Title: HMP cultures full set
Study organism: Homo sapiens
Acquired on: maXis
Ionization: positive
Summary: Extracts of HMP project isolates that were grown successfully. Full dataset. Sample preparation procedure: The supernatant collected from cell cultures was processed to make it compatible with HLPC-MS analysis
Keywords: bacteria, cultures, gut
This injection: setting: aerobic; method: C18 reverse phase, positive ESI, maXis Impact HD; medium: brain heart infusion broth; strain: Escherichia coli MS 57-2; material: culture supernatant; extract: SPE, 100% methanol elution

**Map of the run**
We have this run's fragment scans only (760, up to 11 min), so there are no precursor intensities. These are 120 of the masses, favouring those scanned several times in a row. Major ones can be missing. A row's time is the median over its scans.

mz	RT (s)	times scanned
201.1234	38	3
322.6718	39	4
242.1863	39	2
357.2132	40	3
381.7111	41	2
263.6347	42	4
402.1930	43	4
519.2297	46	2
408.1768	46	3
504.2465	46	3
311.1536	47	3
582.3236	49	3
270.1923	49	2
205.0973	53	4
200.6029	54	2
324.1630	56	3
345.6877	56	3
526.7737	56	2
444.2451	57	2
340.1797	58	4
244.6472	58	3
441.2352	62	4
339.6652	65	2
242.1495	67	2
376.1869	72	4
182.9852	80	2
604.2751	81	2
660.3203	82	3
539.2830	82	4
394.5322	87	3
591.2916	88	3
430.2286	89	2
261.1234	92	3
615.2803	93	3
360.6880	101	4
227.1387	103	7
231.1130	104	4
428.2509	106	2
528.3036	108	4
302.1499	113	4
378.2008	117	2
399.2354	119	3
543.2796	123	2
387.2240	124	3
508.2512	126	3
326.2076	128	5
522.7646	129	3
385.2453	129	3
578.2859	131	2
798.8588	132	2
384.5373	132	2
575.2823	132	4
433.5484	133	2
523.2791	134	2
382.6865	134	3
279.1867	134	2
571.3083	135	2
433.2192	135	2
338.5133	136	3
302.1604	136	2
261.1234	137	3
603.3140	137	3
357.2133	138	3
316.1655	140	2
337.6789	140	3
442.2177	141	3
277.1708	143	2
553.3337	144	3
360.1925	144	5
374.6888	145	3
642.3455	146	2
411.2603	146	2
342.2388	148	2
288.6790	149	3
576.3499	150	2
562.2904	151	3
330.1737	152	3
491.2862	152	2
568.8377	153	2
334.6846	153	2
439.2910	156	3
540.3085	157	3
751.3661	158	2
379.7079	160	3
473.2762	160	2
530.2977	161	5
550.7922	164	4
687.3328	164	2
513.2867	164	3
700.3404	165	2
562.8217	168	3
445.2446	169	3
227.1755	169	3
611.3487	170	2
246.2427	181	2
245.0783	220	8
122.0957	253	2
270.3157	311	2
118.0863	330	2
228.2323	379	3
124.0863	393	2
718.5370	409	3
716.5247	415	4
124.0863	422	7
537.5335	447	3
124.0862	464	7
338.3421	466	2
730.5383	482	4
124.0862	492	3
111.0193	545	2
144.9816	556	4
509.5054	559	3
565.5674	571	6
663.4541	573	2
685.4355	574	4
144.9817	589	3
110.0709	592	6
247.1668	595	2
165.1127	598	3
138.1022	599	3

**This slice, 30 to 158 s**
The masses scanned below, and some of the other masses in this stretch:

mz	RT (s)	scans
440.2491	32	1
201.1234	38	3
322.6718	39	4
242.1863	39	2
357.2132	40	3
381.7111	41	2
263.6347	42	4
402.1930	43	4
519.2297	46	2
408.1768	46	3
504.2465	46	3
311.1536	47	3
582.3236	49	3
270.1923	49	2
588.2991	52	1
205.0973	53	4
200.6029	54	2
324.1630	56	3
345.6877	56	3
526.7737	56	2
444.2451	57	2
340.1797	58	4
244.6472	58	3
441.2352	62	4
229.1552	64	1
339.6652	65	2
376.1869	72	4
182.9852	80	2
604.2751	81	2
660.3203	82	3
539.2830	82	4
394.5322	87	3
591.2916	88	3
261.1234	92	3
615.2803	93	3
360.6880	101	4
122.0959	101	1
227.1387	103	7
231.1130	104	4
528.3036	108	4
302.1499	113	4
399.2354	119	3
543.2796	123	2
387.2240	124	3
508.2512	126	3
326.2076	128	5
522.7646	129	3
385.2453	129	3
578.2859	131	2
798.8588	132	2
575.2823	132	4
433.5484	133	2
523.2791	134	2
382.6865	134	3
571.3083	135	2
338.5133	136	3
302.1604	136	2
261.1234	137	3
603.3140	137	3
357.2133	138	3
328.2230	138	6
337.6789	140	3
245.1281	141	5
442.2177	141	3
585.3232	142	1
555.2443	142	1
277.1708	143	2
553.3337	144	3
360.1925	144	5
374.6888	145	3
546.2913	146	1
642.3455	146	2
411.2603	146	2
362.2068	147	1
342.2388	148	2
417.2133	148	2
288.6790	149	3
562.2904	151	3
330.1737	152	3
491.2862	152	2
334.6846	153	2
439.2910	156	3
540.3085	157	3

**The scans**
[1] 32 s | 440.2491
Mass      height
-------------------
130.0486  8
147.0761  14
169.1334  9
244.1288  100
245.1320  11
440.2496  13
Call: Likely formula C20H33N5O6 ([M+H]+, ion C20H34N5O6+).
Peak formulas, by exact mass:
- 130.0486 C5H8NO3+
- 147.0761 C5H11N2O3+
- 169.1334 C9H17N2O+
- 244.1288 C10H18N3O4+
- 440.2496 C20H34N5O6+ (precursor)
Ranked candidates for C20H33N5O6 [M+H]+:
- CC(C)C(NC(=O)C1CCCN1)C(=O)N1CCCC1C(=O)NC(CCC(N)=O)C(=O)O (in silico): 0.24
- other: 0.76

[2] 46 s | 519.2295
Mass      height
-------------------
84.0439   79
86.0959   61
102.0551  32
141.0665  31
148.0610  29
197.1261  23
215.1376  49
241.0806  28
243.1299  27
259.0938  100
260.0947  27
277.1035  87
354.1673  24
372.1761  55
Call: Likely formula C21H34N4O11 ([M+H]+, ion C21H35N4O11+).
Peak formulas, by exact mass:
- 84.0439 C4H6NO+
- 86.0959 C5H12N+
- 102.0551 C4H8NO2+
- 141.0665 C6H9N2O2+
- 148.0610 C5H10NO4+
- 215.1376 C10H19N2O3+
- 241.0806 C10H13N2O5+
- 243.1299 C6H19N4O6+
- 277.1035 C10H17N2O7+
- 372.1761 C16H26N3O7+
Ranked candidates for C21H34N4O11 [M+H]+:
- CC(C)CC(NC(=O)C(N)CCC(=O)O)C(=O)NC(CCC(=O)O)C(=O)NC(CCC(=O)O)C(=O)O (in silico): 0.15
- other: 0.85

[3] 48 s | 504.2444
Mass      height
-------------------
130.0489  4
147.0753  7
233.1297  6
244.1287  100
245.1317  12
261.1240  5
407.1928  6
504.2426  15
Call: Likely formula C24H33N5O7 ([M+H]+, ion C24H34N5O7+).
Peak formulas, by exact mass:
- 130.0489 C5H8NO3+
- 147.0753 C5H11N2O3+
- 244.1287 C10H18N3O4+
- 261.1240 C14H17N2O3+
- 407.1928 C19H27N4O6+
- 504.2426 C24H34N5O7+ (precursor)
Ranked candidates for C24H33N5O7 [M+H]+:
- NC(=O)CCC(NC(=O)C1CCCN1C(=O)C(Cc1ccc(O)cc1)NC(=O)C1CCCN1)C(=O)O (in silico): 0.21
- other: 0.79

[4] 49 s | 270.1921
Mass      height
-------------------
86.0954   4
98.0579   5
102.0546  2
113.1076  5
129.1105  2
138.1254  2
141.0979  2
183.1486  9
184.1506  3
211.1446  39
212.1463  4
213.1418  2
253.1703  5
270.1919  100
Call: Likely formula C12H23N5O2 ([M+H]+, ion C12H24N5O2+).
Peak formulas, by exact mass:
- 86.0954 C5H12N+
- 102.0546 C4H8NO2+
- 113.1076 C6H13N2+
- 183.1486 C10H19N2O+
- 211.1446 C11H19N2O2+
- 270.1919 C12H24N5O2+ (precursor)
Ranked candidates for C12H23N5O2 [M+H]+:
- cyclo(L-Leu-Arg), CC(C)CC1NC(=O)C(CCCNC(=N)N)NC1=O: 0.36
- CCC(C)C1NC(=O)C(CCCNC(=N)N)NC1=O (in silico): 0.08
- other: 0.56

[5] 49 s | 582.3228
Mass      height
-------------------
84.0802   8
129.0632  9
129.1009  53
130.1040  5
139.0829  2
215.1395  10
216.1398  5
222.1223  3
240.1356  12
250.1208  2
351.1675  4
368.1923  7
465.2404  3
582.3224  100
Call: Likely formula C26H43N7O8 ([M+H]+, ion C26H44N7O8+).
Peak formulas, by exact mass:
- 84.0802 C5H10N+
- 129.1009 C6H13N2O+
- 215.1395 C10H19N2O3+
- 222.1223 C11H16N3O2+
- 250.1208 C17H16NO+
- 351.1675 C16H23N4O5+
- 368.1923 C16H26N5O5+
- 582.3224 C26H44N7O8+ (precursor)

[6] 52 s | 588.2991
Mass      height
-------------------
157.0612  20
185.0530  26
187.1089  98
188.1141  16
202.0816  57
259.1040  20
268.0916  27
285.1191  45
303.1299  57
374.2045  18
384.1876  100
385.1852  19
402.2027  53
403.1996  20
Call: Likely formula C24H41N7O10 ([M+H]+, ion C24H42N7O10+).
Peak formulas, by exact mass:
- 157.0612 C6H9N2O3+
- 187.1089 C11H13N3+•
- 259.1040 C9H15N4O5+
- 385.1852 C19H29O8+
- 402.2027 C21H28N3O5+
- 403.1996 C13H31N4O10+

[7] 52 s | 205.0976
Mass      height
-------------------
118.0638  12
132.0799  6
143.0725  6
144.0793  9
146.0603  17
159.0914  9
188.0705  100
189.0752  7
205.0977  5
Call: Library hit: Tryptophan; C11H12N2O2; [M+H]+; NC(Cc1c[nH]c2ccccc12)C(=O)O. Alternative with the same formula: O=C(O)CNCc1c[nH]c2ccccc12.
Peak formulas, by exact mass:
- 118.0638 C8H8N+
- 132.0799 C9H10N+
- 144.0793 C10H10N+
- 146.0603 C9H8NO+
- 159.0914 C10H11N2+
- 188.0705 C11H10NO2+
- 205.0977 C11H13N2O2+ (precursor)

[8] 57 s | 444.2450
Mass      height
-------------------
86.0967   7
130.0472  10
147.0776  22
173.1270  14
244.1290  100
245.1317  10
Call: Likely formula C19H33N5O7 ([M+H]+, ion C19H34N5O7+).
Peak formulas, by exact mass:
- 86.0967 C5H12N+
- 147.0776 C8H9N3+•
- 173.1270 C8H17N2O2+
- 244.1290 C10H18N3O4+
Ranked candidates for C19H33N5O7 [M+H]+:
- CCC(C)C(NC(=O)C(N)CO)C(=O)N1CCCC1C(=O)NC(CCC(N)=O)C(=O)O (in silico): 0.13
- CC(C)CC(NC(=O)C(N)CO)C(=O)N1CCCC1C(=O)NC(CCC(N)=O)C(=O)O (in silico): 0.06
- other: 0.81

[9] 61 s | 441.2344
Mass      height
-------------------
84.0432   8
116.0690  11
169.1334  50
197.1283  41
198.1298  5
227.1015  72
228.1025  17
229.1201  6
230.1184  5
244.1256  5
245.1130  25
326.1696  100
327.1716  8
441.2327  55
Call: Likely formula C20H32N4O7 ([M+H]+, ion C20H33N4O7+).
Peak formulas, by exact mass:
- 84.0432 C4H6NO+
- 169.1334 C9H17N2O+
- 197.1283 C10H17N2O2+
- 227.1015 C10H15N2O4+
- 230.1184 C14H16NO2+
- 245.1130 C10H17N2O5+
- 326.1696 C15H24N3O5+
- 441.2327 C20H33N4O7+ (precursor)
Ranked candidates for C20H32N4O7 [M+H]+:
- CC(C)C(NC(=O)C1CCCN1)C(=O)NC(CCC(=O)O)C(=O)N1CCCC1C(=O)O (in silico): 0.14
- other: 0.86

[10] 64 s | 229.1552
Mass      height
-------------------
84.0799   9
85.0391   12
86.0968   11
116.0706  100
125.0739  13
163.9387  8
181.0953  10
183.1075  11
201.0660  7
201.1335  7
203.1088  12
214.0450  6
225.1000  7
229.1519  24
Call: Likely formula C11H20N2O3 ([M+H]+, ion C11H21N2O3+).
Peak formulas, by exact mass:
- 84.0799 C5H10N+
- 85.0391 C3H5N2O+
- 86.0968 C5H12N+
- 116.0706 C5H10NO2+
- 181.0953 C9H13N2O2+
- 229.1519 C11H21N2O3+ (precursor)

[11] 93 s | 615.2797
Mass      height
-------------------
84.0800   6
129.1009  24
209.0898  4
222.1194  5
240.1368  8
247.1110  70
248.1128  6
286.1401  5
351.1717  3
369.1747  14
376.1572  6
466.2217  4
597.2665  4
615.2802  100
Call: Likely formula C26H42N6O9S ([M+H]+, ion C26H43N6O9S+).
Peak formulas, by exact mass:
- 84.0800 C5H10N+
- 129.1009 C6H13N2O+
- 222.1194 C6H16N5O4+
- 351.1717 C18H27N2O3S+
- 597.2665 C26H41N6O8S+
- 615.2802 C26H43N6O9S+ (precursor)
Ranked candidates for C26H42N6O9S [M+H]+:
- CSCCC(NC(=O)C1CCCN1C(=O)C(CCC(=O)O)NC(=O)C(CCCCN)NC(=O)C1CCC(=O)N1)C(=O)O (in silico): 0.23
- other: 0.77

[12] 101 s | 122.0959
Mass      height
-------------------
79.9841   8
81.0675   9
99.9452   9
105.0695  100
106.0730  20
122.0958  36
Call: Ion formula C8H12N+; adduct and structure open. Likely class: Benzene and substituted derivatives.
Peak formulas, by exact mass:
- 105.0695 C8H9+
- 122.0958 C8H12N+ (precursor)

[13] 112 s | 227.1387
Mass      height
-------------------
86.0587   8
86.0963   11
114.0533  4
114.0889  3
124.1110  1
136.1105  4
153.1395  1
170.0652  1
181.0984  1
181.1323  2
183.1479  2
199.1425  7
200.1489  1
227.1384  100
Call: Neutral formula C11H18N2O3 ([M+H]+); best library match cyclo(L-Leu-L-4-Hyp), SMILES C1(=O)NC(CC(C)C)C(=O)N2CC(O)CC12. No standard was run, so an isomer is possible.
Peak formulas, by exact mass:
- 86.0587 C4H8NO+
- 86.0963 C5H12N+
- 136.1105 C9H14N+
- 181.1323 C10H17N2O+
- 199.1425 C10H19N2O2+
- 227.1384 C11H19N2O3+ (precursor)

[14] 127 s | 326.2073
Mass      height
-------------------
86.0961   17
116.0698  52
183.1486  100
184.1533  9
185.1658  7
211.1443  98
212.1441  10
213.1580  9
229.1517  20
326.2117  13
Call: Likely formula C16H27N3O4 ([M+H]+, ion C16H28N3O4+).
Peak formulas, by exact mass:
- 86.0961 C5H12N+
- 116.0698 C5H10NO2+
- 183.1486 C10H19N2O+
- 211.1443 C11H19N2O2+
- 212.1441 C15H18N+
- 213.1580 C11H21N2O2+
Ranked candidates for C16H27N3O4 [M+H]+:
- Pro-Ile-Pro, CCC(C)C(NC(=O)C1CCCN1)C(=O)N1CCCC1C(=O)O: 0.47
- Pro-Leu-Pro, CC(C)CC(NC(=O)C1CCCN1)C(=O)N1CCCC1C(=O)O: 0.14
- other: 0.39

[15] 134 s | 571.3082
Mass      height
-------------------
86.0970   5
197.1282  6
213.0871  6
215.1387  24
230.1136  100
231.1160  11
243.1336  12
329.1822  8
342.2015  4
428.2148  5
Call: Likely formula C25H42N6O9 ([M+H]+, ion C25H43N6O9+).
Peak formulas, by exact mass:
- 86.0970 C5H12N+
- 197.1282 C10H17N2O2+
- 215.1387 C10H19N2O3+
- 230.1136 C9H16N3O4+
- 342.2015 C16H28N3O5+
Ranked candidates for C25H42N6O9 [M+H]+:
- CCC(C)C(NC(=O)C(N)CCC(=O)O)C(=O)NC(C(=O)N1CCCC1C(=O)NC(CC(N)=O)C(=O)O)C(C)C: 0.49
- other: 0.51

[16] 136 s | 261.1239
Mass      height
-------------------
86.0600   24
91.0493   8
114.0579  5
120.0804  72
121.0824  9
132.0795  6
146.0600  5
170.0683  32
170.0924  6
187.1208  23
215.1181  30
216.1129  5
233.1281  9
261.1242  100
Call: Ion formula C14H17N2O3+; adduct and structure open.
Peak formulas, by exact mass:
- 86.0600 C4H8NO+
- 91.0493 C2H7N2O2+
- 120.0804 C8H10N+
- 132.0795 C9H10N+
- 146.0600 C9H8NO+
- 170.0683 C7H10N2O3+•
- 215.1181 C13H15N2O+
- 233.1281 C13H17N2O2+
- 261.1242 C14H17N2O3+ (precursor)

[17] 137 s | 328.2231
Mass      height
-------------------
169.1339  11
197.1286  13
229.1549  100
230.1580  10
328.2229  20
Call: Likely formula C16H29N3O4 ([M+H]+, ion C16H30N3O4+). Likely class: Carboxylic acids and derivatives.
Peak formulas, by exact mass:
- 169.1339 C9H17N2O+
- 197.1286 C10H17N2O2+
- 229.1549 C11H21N2O3+
- 328.2229 C16H30N3O4+ (precursor)
Ranked candidates for C16H29N3O4 [M+H]+:
- Diprotin B, CC(C)CC(NC(=O)C1CCCN1C(=O)C(N)C(C)C)C(=O)O: 0.50
- CCC(C)C(NC(=O)C1CCCN1C(=O)C(N)C(C)C)C(=O)O: 0.31
- other: 0.19

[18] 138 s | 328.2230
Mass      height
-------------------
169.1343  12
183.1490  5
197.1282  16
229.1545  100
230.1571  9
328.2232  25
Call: Likely formula C16H29N3O4 ([M+H]+, ion C16H30N3O4+).
Peak formulas, by exact mass:
- 169.1343 C9H17N2O+
- 183.1490 C10H19N2O+
- 197.1282 C10H17N2O2+
- 229.1545 C11H21N2O3+
- 328.2232 C16H30N3O4+ (precursor)
Ranked candidates for C16H29N3O4 [M+H]+:
- Diprotin B, CC(C)CC(NC(=O)C1CCCN1C(=O)C(N)C(C)C)C(=O)O: 0.50
- CCC(C)C(NC(=O)C1CCCN1C(=O)C(N)C(C)C)C(=O)O: 0.31
- other: 0.19

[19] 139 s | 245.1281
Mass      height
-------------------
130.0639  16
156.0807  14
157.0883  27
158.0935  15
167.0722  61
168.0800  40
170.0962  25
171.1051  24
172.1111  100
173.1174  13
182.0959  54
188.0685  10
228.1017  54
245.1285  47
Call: Ion formula C14H17N2O2+; adduct and structure open.
Peak formulas, by exact mass:
- 130.0639 C9H8N+
- 156.0807 C11H10N+
- 157.0883 C11H11N+•
- 167.0722 C12H9N+•
- 168.0800 C12H10N+
- 170.0962 C12H12N+
- 172.1111 C12H14N+
- 182.0959 C13H12N+
- 228.1017 C14H14NO2+
- 245.1285 C14H17N2O2+ (precursor)

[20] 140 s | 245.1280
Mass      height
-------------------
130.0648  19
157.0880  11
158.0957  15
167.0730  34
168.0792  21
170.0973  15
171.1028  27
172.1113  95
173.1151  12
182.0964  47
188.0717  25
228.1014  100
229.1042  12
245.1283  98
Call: Ion formula C14H17N2O2+; adduct and structure open.
Peak formulas, by exact mass:
- 130.0648 C9H8N+
- 157.0880 C11H11N+•
- 158.0957 C11H12N+
- 167.0730 C12H9N+•
- 168.0792 C12H10N+
- 171.1028 C12H13N+•
- 172.1113 C12H14N+
- 182.0964 C13H12N+
- 228.1014 C14H14NO2+
- 245.1283 C14H17N2O2+ (precursor)

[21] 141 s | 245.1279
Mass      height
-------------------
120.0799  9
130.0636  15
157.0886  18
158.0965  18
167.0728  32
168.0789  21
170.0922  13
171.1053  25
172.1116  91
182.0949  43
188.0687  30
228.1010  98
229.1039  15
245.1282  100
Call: Ion formula C14H17N2O2+; adduct and structure open.
Peak formulas, by exact mass:
- 120.0799 C8H10N+
- 130.0636 C9H8N+
- 157.0886 C11H11N+•
- 158.0965 C11H12N+
- 167.0728 C12H9N+•
- 172.1116 C12H14N+
- 182.0949 C13H12N+
- 188.0687 C11H10NO2+
- 228.1010 C14H14NO2+
- 245.1282 C14H17N2O2+ (precursor)

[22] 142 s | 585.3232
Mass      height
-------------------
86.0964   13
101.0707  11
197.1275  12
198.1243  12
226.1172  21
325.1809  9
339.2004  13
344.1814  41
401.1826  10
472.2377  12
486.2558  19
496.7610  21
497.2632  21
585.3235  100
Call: Likely formula C26H44N6O9 ([M+H]+, ion C26H45N6O9+).
Peak formulas, by exact mass:
- 86.0964 C5H12N+
- 101.0707 C4H9N2O+
- 197.1275 C10H17N2O2+
- 226.1172 C10H16N3O3+
- 325.1809 C10H25N6O6+
- 344.1814 C15H26N3O6+
- 472.2377 C20H34N5O8+
- 486.2558 C21H36N5O8+
- 585.3235 C26H45N6O9+ (precursor)

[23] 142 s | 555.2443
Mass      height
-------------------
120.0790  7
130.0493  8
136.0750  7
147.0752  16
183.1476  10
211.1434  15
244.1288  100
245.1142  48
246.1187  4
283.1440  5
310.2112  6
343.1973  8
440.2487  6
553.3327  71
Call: Likely formula C28H34N4O8 ([M+H]+, ion C28H35N4O8+). Likely class: Polypeptides.
Peak formulas, by exact mass:
- 130.0493 C5H8NO3+
- 136.0750 C8H10NO+
- 147.0752 C5H11N2O3+
- 183.1476 C10H19N2O+
- 211.1434 C11H19N2O2+
- 244.1288 C10H18N3O4+
- 245.1142 C10H17N2O5+
- 283.1440 C17H19N2O2+
- 310.2112 C16H28N3O3+
- 343.1973 C15H27N4O5+
Ranked candidates for C28H34N4O8 [M+H]+:
- NC(Cc1ccccc1)C(=O)NC(Cc1ccc(O)cc1)C(=O)N1CCCC1C(=O)NC(CCC(=O)O)C(=O)O (in silico): 0.21
- other: 0.79

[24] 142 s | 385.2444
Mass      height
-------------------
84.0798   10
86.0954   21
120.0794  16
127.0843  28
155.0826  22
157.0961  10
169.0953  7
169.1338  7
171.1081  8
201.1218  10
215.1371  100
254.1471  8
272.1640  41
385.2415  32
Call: Likely formula C18H32N4O5 ([M+H]+, ion C18H33N4O5+). Likely class: Polypeptides.
Peak formulas, by exact mass:
- 84.0798 C5H10N+
- 86.0954 C5H12N+
- 120.0794 C8H10N+
- 157.0961 C7H13N2O2+
- 169.1338 C9H17N2O+
- 201.1218 C9H17N2O3+
- 215.1371 C10H19N2O3+
- 272.1640 C17H22NO2+
- 385.2415 C18H33N4O5+ (precursor)
Ranked candidates for C18H32N4O5 [M+H]+:
- CCC(C)C(N)C(=O)NCC(=O)N1CCCC1C(=O)NC(C(=O)O)C(C)C (in silico): 0.11
- CC(C)CC(N)C(=O)NCC(=O)N1CCCC1C(=O)NC(C(=O)O)C(C)C (in silico): 0.11
- other: 0.78

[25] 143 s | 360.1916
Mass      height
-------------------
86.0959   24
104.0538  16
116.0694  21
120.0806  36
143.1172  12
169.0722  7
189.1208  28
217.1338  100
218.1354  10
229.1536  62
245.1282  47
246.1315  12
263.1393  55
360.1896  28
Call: Ion formula C19H26N3O4+; adduct and structure open. Possibly formed in the source.
Peak formulas, by exact mass:
- 86.0959 C5H12N+
- 116.0694 C5H10NO2+
- 120.0806 C8H10N+
- 143.1172 C7H15N2O+
- 217.1338 C13H17N2O+
- 229.1536 C11H21N2O3+
- 245.1282 C14H17N2O2+
- 263.1393 C14H19N2O3+
- 360.1896 C19H26N3O4+ (precursor)

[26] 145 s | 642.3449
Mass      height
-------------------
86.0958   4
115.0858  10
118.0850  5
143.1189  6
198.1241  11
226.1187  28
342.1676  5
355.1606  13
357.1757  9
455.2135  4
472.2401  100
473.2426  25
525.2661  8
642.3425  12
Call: Likely formula C28H47N7O10 ([M+H]+, ion C28H48N7O10+).
Peak formulas, by exact mass:
- 86.0958 C5H12N+
- 115.0858 C5H11N2O+
- 118.0850 C5H12NO2+
- 198.1241 C9H16N3O2+
- 226.1187 C10H16N3O3+
- 642.3425 C28H48N7O10+ (precursor)
Ranked candidates for C28H47N7O10 [M+H]+:
- CCC(C)C(NC(=O)CN)C(=O)N1CCCC1C(=O)NC(CCC(N)=O)C(=O)NC(CCC(=O)O)C(=O)NC(C(=O)O)C(C)C (in silico): 0.10
- other: 0.90

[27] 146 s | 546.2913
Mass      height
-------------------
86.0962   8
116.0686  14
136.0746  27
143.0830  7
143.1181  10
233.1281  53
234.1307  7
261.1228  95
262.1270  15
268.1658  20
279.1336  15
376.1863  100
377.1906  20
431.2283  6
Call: Likely formula C27H39N5O7 ([M+H]+, ion C27H40N5O7+). Likely class: Polypeptides.
Peak formulas, by exact mass:
- 86.0962 C5H12N+
- 136.0746 C8H10NO+
- 143.1181 C7H15N2O+
- 233.1281 C13H17N2O2+
- 261.1228 C14H17N2O3+
- 268.1658 C13H22N3O3+
- 279.1336 C14H19N2O4+
- 376.1863 C19H26N3O5+
- 431.2283 C22H31N4O5+
Ranked candidates for C27H39N5O7 [M+H]+:
- CC(N)C(=O)NC(C(=O)N1CCCC1C(=O)NC(Cc1ccc(O)cc1)C(=O)N1CCCC1C(=O)O)C(C)C: 0.09
- CCC(C)C(NC(=O)CN)C(=O)N1CCCC1C(=O)NC(Cc1ccc(O)cc1)C(=O)N1CCCC1C(=O)O (in silico): 0.03
- other: 0.88

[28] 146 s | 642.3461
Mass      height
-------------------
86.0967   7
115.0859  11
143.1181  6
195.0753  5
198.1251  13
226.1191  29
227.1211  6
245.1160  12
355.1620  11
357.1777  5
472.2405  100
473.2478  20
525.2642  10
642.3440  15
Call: Likely formula C28H47N7O10 ([M+H]+, ion C28H48N7O10+).
Peak formulas, by exact mass:
- 86.0967 C5H12N+
- 115.0859 C5H11N2O+
- 143.1181 C7H15N2O+
- 195.0753 C9H11N2O3+
- 245.1160 C15H17O3+
- 355.1620 C15H23N4O6+
- 473.2478 C22H37N2O9+
- 642.3440 C28H48N7O10+ (precursor)

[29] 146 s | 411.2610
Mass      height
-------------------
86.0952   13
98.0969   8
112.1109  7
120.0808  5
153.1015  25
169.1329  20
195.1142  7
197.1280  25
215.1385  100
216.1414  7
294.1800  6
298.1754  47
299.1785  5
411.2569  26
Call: Likely formula C20H34N4O5 ([M+H]+, ion C20H35N4O5+).
Peak formulas, by exact mass:
- 86.0952 C5H12N+
- 98.0969 C6H12N+
- 112.1109 C7H14N+
- 120.0808 C8H10N+
- 153.1015 C8H13N2O+
- 169.1329 C9H17N2O+
- 197.1280 C10H17N2O2+
- 215.1385 C10H19N2O3+
- 294.1800 C15H24N3O3+
- 298.1754 C14H24N3O4+
- 411.2569 C20H35N4O5+ (precursor)

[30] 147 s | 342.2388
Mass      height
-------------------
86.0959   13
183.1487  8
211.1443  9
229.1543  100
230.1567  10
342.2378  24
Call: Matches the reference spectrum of diprotin A. Formula C17H31N3O4, ion [M+H]+, structure CCC(C)C(N)C(=O)N1CCCC1C(=O)NC(C(=O)O)C(C)CC. No standard was run, so an isomer is possible.
Peak formulas, by exact mass:
- 86.0959 C5H12N+
- 183.1487 C10H19N2O+
- 211.1443 C11H19N2O2+
- 229.1543 C11H21N2O3+
- 342.2378 C17H32N3O4+ (precursor)

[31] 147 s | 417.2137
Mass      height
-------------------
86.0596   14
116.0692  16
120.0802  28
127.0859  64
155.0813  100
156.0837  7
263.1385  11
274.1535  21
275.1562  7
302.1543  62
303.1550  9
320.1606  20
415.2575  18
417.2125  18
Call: Likely formula C21H28N4O5 ([M+H]+, ion C21H29N4O5+).
Peak formulas, by exact mass:
- 86.0596 C4H8NO+
- 120.0802 C8H10N+
- 127.0859 C6H11N2O+
- 155.0813 C7H11N2O2+
- 263.1385 C14H19N2O3+
- 274.1535 C15H20N3O2+
- 320.1606 C16H22N3O4+
- 417.2125 C21H29N4O5+ (precursor)
Ranked candidates for C21H28N4O5 [M+H]+:
- NCC(=O)N1CCCC1C(=O)NC(Cc1ccccc1)C(=O)N1CCCC1C(=O)O (in silico): 0.13
- other: 0.87

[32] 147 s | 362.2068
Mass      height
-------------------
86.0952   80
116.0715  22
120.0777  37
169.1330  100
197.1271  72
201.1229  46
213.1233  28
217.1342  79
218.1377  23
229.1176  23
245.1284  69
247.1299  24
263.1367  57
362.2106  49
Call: Likely formula C19H27N3O4 ([M+H]+, ion C19H28N3O4+).
Peak formulas, by exact mass:
- 86.0952 C5H12N+
- 116.0715 C5H10NO2+
- 169.1330 C9H17N2O+
- 197.1271 C10H17N2O2+
- 201.1229 C9H17N2O3+
- 213.1233 C10H17N2O3+
- 217.1342 C13H17N2O+
- 229.1176 C10H17N2O4+
- 245.1284 C14H17N2O2+
- 247.1299 C13H17N3O2+•
- 263.1367 C14H19N2O3+
- 362.2106 C19H28N3O4+ (precursor)
Ranked candidates for C19H27N3O4 [M+H]+:
- Pro-Val-Phe, CC(C)C(NC(=O)C1CCCN1)C(=O)NC(Cc1ccccc1)C(=O)O: 0.47
- other: 0.53

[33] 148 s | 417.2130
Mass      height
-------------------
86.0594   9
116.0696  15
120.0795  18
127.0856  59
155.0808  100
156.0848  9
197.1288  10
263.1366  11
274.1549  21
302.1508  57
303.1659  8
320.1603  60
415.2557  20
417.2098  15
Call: Likely formula C21H28N4O5 ([M+H]+, ion C21H29N4O5+).
Peak formulas, by exact mass:
- 86.0594 C4H8NO+
- 116.0696 C5H10NO2+
- 120.0795 C8H10N+
- 127.0856 C6H11N2O+
- 155.0808 C7H11N2O2+
- 197.1288 C10H17N2O2+
- 263.1366 C14H19N2O3+
- 274.1549 C15H20N3O2+
- 303.1659 C12H23N4O5+
- 320.1603 C16H22N3O4+
- 417.2098 C21H29N4O5+ (precursor)
Ranked candidates for C21H28N4O5 [M+H]+:
- NCC(=O)N1CCCC1C(=O)NC(Cc1ccccc1)C(=O)N1CCCC1C(=O)O (in silico): 0.13
- other: 0.87

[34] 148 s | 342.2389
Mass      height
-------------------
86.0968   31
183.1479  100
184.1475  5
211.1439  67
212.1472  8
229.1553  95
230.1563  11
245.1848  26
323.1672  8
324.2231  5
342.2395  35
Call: [M+H]+ of C17H31N3O4: diprotin A, CCC(C)C(N)C(=O)N1CCCC1C(=O)NC(C(=O)O)C(C)CC, or an isomer much like it. Likely class: Carboxylic acids and derivatives.
Peak formulas, by exact mass:
- 86.0968 C5H12N+
- 183.1479 C10H19N2O+
- 211.1439 C11H19N2O2+
- 229.1553 C11H21N2O3+
- 245.1848 C12H25N2O3+
- 342.2395 C17H32N3O4+ (precursor)
Ranked candidates for C17H31N3O4 [M+H]+:
- diprotin A, CCC(C)C(N)C(=O)N1CCCC1C(=O)NC(C(=O)O)C(C)CC: 0.19
- Leu-Pro-Ile, CCC(C)C(NC(=O)C1CCCN1C(=O)C(N)CC(C)C)C(=O)O: 0.07
- Ile-Pro-Leu, CCC(C)C(N)C(=O)N1CCCC1C(=O)NC(CC(C)C)C(=O)O: 0.06
- Leu-Pro-Leu, CC(C)CC(N)C(=O)N1CCCC1C(=O)NC(CC(C)C)C(=O)O: 0.05
- other: 0.63

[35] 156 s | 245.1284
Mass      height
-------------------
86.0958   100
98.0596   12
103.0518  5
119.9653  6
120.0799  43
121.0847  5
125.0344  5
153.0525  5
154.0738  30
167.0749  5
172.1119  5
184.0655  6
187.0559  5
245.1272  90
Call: Ion formula C14H17N2O2+; adduct and structure open. Possibly formed in the source.
Peak formulas, by exact mass:
- 86.0958 C5H12N+
- 98.0596 C5H8NO+
- 120.0799 C8H10N+
- 125.0344 C5H5N2O2+
- 154.0738 C7H10N2O2+•
- 172.1119 C12H14N+
- 245.1272 C14H17N2O2+ (precursor)

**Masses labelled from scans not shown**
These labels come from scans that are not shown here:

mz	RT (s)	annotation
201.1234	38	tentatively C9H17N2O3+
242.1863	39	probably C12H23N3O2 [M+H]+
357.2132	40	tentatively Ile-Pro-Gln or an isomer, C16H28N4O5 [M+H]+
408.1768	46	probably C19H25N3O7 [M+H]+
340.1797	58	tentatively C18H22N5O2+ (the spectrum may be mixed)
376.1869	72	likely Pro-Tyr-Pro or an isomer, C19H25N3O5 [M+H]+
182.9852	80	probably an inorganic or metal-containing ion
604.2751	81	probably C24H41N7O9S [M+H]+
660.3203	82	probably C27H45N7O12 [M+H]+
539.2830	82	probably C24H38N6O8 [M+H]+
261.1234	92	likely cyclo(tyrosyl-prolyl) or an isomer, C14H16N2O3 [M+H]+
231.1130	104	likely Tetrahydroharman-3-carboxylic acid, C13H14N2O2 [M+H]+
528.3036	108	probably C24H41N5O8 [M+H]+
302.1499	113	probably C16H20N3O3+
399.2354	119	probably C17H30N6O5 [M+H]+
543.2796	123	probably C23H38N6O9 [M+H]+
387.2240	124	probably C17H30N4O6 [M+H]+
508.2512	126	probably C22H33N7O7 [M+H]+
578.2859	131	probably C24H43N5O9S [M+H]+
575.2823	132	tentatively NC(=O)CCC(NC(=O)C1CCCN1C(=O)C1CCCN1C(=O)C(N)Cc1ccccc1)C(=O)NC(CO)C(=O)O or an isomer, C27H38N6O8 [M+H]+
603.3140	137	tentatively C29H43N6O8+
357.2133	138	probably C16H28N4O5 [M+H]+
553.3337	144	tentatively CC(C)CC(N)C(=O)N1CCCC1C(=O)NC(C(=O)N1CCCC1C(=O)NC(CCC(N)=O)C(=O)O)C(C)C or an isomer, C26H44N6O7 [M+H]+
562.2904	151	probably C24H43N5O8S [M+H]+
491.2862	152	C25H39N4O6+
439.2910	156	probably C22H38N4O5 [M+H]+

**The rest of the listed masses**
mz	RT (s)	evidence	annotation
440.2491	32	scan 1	probably C20H33N5O6 [M+H]+
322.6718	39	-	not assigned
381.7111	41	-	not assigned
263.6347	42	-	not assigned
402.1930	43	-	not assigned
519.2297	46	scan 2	probably C21H34N4O11 [M+H]+
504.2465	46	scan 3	probably C24H33N5O7 [M+H]+
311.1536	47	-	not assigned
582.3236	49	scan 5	probably C26H43N7O8 [M+H]+
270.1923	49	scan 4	probably C12H23N5O2 [M+H]+
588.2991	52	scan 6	probably C24H41N7O10 [M+H]+
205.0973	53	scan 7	putatively Tryptophan or an isomer, C11H12N2O2 [M+H]+
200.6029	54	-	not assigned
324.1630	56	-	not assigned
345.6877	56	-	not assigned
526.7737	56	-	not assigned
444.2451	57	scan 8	probably C19H33N5O7 [M+H]+
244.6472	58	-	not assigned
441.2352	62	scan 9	probably C20H32N4O7 [M+H]+
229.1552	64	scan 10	probably C11H20N2O3 [M+H]+
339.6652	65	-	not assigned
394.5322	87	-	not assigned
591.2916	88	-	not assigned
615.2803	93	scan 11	probably C26H42N6O9S [M+H]+
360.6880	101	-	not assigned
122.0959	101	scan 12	C8H12N+
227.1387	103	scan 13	putatively cyclo(L-Leu-L-4-Hyp) or an isomer, C11H18N2O3 [M+H]+
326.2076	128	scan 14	probably C16H27N3O4 [M+H]+
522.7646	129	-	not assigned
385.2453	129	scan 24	probably C18H32N4O5 [M+H]+
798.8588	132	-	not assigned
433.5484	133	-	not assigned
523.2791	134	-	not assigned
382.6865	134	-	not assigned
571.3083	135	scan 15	probably C25H42N6O9 [M+H]+
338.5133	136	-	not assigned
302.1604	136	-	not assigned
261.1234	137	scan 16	C14H17N2O3+
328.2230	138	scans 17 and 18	probably C16H29N3O4 [M+H]+
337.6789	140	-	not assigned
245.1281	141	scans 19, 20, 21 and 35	C14H17N2O2+
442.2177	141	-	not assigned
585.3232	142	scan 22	probably C26H44N6O9 [M+H]+
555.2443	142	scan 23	probably C28H34N4O8 [M+H]+
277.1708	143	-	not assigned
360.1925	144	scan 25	C19H26N3O4+
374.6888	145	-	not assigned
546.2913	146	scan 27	probably C27H39N5O7 [M+H]+
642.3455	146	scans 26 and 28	probably C28H47N7O10 [M+H]+
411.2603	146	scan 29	probably C20H34N4O5 [M+H]+
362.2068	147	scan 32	probably C19H27N3O4 [M+H]+
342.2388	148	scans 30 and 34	putatively diprotin A or an isomer, C17H31N3O4 [M+H]+
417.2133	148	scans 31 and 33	probably C21H28N4O5 [M+H]+
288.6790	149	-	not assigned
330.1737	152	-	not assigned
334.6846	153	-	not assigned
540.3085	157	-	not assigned